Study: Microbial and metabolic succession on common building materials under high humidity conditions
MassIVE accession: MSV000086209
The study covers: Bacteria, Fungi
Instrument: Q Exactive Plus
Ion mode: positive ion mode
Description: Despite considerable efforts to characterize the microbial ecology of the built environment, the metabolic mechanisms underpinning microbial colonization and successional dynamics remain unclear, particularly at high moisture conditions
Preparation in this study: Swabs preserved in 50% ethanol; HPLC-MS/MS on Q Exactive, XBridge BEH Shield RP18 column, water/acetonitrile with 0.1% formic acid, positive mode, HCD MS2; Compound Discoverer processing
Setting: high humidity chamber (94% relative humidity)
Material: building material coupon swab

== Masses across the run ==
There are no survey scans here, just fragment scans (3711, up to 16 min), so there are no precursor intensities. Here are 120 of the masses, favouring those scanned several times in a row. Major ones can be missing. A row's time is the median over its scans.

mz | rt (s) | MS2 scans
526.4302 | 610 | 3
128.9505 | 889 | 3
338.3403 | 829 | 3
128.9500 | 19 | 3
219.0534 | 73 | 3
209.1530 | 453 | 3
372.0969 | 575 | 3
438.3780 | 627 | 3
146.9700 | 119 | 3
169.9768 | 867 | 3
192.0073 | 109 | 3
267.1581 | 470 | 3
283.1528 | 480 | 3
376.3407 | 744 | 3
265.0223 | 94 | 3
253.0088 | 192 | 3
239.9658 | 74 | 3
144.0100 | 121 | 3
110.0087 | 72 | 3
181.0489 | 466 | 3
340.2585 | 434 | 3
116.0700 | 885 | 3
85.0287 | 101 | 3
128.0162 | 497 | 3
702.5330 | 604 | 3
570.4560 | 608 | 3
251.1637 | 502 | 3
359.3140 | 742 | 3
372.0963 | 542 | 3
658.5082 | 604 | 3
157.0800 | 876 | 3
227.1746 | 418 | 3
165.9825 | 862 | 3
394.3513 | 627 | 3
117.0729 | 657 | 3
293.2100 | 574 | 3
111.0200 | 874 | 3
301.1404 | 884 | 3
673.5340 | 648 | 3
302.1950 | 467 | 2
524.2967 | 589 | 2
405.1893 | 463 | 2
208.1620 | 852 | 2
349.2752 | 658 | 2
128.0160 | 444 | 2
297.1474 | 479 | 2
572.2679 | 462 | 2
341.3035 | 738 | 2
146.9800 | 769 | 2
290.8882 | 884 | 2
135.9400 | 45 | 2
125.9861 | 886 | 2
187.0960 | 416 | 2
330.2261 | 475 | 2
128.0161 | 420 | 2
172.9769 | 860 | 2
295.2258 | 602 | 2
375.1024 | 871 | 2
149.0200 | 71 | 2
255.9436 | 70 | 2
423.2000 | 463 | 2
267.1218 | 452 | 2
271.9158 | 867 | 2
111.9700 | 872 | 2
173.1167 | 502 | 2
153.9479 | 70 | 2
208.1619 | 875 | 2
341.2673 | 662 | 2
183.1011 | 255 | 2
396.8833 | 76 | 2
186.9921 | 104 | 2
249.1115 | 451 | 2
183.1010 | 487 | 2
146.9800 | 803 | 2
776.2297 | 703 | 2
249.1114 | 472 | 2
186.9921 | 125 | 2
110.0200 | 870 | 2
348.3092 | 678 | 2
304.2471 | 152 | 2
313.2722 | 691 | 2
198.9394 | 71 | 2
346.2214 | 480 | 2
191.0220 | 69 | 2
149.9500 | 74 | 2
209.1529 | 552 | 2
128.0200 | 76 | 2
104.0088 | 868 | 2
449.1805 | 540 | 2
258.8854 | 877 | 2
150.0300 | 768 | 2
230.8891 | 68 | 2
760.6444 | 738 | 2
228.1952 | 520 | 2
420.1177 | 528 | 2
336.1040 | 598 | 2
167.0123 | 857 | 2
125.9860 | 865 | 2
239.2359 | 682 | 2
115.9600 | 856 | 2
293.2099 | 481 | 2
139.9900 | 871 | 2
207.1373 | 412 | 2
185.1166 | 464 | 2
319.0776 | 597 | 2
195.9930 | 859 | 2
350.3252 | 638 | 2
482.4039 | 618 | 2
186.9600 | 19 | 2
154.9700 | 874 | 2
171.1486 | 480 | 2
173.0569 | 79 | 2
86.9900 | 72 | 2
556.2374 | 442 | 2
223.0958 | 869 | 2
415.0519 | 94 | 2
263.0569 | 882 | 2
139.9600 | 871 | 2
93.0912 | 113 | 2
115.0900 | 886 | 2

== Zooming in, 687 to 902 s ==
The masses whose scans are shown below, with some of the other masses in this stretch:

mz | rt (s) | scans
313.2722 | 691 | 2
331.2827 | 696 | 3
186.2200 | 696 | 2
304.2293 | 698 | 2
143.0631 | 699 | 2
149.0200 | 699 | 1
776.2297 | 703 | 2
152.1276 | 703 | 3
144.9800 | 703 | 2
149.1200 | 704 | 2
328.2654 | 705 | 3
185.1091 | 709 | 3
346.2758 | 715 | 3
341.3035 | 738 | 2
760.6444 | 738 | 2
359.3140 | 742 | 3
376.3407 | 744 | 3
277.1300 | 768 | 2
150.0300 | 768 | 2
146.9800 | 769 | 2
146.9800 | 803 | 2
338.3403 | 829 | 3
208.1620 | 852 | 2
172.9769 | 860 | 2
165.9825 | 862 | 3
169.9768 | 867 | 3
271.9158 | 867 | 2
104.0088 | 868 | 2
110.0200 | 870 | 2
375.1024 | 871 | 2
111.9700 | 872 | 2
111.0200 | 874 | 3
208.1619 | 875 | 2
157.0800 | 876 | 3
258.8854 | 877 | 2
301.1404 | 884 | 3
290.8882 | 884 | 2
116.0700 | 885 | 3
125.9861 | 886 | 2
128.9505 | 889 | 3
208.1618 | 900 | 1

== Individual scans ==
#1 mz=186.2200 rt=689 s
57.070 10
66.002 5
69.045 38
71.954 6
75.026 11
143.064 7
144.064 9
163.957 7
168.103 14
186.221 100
Composition C12H28N+; not identified further. This scan alone may not settle the call.

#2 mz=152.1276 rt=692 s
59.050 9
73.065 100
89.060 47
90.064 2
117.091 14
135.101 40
Likely 2-(2-Ethoxyethoxy)ethanol, CCOCCOCCO (C6H14O3, [M+NH4]+).
Annotated peaks:
  59.050 C3H7O+
  73.065 C4H9O+
  89.060 C4H9O2+
  117.091 C6H13O2+ (H2O + NH3 lost)
  135.101 C6H15O3+ (NH3 lost)
Ranked candidates for C6H14O3 [M+NH4]+:
  2-(2-Ethoxyethoxy)ethanol, CCOCCOCCO: 0.81
  none of these: 0.19

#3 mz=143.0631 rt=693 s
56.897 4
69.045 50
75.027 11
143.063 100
Ion C6H11N2S+, likely [M+H]+ of C6H10N2S; structure open.
Annotated peaks:
  69.045 C3H5N2+ (C3H6S lost)
  75.027 C3H7S+ (C3H4N2 lost)
  143.063 C6H11N2S+ (precursor)
Ranked candidates for C6H10N2S [M+H]+:
  2-pyrazol-1-ylpropane-2-thiol, CC(C)(S)n1cccn1: 0.14
  3-imidazol-1-ylpropane-1-thiol, SCCCn1ccnc1: 0.06
  1-imidazol-1-ylpropane-2-thiol, CC(S)Cn1ccnc1: 0.05
  none of these: 0.75

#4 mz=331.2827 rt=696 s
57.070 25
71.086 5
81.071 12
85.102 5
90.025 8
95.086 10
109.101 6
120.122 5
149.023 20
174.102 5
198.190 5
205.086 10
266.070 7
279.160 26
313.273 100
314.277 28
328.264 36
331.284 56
Tentatively the lipid MG 16:0 (C19H38O4, [M+H]+).
Annotated peaks:
  57.070 C4H9+
  71.086 C5H11+
  81.071 C6H9+
  85.102 C6H13+
  95.086 C7H11+
  109.101 C8H13+
  313.273 C19H37O3+ (H2O lost)
  331.284 C19H39O4+ (precursor)

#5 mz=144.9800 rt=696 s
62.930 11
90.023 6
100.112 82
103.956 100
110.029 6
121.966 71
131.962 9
Reads as inorganic or metal-containing ion.

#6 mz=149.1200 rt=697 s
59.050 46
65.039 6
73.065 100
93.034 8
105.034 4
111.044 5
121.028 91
Formula: undetermined. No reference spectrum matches.

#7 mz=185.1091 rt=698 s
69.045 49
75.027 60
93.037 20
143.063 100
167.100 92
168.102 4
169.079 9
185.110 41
Mass differences fit H2O to 167.100, C3H6 to 143.063. Formula: undetermined. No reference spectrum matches.

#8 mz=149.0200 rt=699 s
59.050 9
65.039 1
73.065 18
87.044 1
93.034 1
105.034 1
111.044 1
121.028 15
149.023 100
Composition C8H5O3+; not identified further.

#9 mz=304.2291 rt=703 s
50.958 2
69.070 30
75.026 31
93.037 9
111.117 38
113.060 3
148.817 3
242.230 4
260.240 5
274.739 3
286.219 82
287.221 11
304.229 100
Mass differences fit H2O to 286.219. Ranked ion formulas (unconfirmed): C16H34NO2S+, score 0.53. The first would be C16H33NO2S as [M+H]+. Under C16H34NO2S+: peaks explained: 286.219 C16H32NOS+, 260.240 C15H34NS+, 111.117 C8H15+, 93.037 C3H9OS+, 75.026 C3H7S+, 69.070 C5H9+. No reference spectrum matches.

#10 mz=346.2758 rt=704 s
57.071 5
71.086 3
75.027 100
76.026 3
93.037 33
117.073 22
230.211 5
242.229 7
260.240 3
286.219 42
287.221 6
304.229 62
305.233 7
Mass differences fit C3H6 to 304.229. Ranked ion formulas (unconfirmed): C19H40NO2S+, score 0.11. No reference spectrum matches.

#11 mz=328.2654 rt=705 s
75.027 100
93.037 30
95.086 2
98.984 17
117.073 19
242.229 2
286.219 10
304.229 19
Mass differences fit C3H6 to 286.219. Ranked ion formulas (unconfirmed): C19H38NOS+, score 0.17. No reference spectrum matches.

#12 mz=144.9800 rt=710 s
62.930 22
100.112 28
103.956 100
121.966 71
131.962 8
Reads as inorganic or metal-containing ion.

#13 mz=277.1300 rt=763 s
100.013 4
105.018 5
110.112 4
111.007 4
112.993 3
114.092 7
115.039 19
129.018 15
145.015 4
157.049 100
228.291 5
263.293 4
Small ions: 115.039 C5H7O3+, 114.092 C6H12NO+. Formula: undetermined. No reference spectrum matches.

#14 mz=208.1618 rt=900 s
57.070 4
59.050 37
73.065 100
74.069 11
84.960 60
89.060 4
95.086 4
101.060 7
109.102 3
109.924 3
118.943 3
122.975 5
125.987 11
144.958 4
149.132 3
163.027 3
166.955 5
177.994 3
Ion C10H23O4+, likely [M+H]+ of C10H22O4; structure open. The selected precursor is its M+1 isotope peak.

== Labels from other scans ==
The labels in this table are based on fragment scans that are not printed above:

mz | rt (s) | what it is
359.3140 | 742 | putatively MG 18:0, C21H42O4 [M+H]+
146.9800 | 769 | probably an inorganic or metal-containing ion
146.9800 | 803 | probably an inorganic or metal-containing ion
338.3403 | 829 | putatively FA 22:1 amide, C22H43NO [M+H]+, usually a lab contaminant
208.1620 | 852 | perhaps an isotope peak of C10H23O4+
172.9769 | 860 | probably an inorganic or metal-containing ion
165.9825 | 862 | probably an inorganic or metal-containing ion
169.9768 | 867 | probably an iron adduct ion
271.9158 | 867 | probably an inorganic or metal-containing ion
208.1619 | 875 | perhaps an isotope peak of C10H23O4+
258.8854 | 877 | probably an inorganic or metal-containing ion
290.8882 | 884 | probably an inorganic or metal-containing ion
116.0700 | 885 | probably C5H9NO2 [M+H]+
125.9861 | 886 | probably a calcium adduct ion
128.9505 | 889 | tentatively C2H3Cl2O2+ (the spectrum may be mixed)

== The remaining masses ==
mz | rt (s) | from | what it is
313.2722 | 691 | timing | probably [M+H-H2O]+ of the molecule that gives 331.2827 (tentatively MG 16:0)
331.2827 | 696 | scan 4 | tentatively MG 16:0, C19H38O4 [M+H]+
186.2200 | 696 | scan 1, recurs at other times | probably C12H28N+ (perhaps background, or a peak's tail)
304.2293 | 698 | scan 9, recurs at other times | unassigned (perhaps background, or a peak's tail)
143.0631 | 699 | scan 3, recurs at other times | probably C6H10N2S [M+H]+ (perhaps background, or a peak's tail)
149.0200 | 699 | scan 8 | probably C8H5O3+
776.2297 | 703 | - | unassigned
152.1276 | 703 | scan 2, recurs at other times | likely 2-(2-Ethoxyethoxy)ethanol, C6H14O3 [M+NH4]+, usually a lab contaminant (perhaps background, or a peak's tail)
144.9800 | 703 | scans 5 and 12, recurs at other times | probably an inorganic or metal-containing ion (perhaps background, or a peak's tail)
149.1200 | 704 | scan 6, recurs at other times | unassigned (perhaps background, or a peak's tail)
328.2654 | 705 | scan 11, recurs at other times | unassigned (perhaps background, or a peak's tail)
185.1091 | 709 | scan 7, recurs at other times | unassigned (perhaps background, or a peak's tail)
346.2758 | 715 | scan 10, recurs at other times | unassigned (perhaps background, or a peak's tail)
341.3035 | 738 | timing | probably [M+H-H2O]+ of the molecule that gives 359.3140 (putatively MG 18:0)
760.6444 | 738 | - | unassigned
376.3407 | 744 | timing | probably [M+NH4]+ of the molecule that gives 359.3140 (putatively MG 18:0)
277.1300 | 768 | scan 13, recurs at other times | unassigned (perhaps background, or a peak's tail)
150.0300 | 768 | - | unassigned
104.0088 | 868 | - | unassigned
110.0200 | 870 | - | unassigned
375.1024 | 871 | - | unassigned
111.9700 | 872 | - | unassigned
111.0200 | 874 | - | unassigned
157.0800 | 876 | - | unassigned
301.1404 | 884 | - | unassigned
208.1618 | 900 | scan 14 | perhaps an isotope peak of C10H23O4+

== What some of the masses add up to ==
- At 696 s, 2 masses probably come from one molecule, tentatively MG 16:0 (C19H38O4): 331.2827 [M+H]+ and 313.2722 [M+H-H2O]+.
- At 742 s, 3 masses probably come from one molecule, putatively MG 18:0 (C21H42O4): 359.3140 [M+H]+, 376.3407 [M+NH4]+ and 341.3035 [M+H-H2O]+.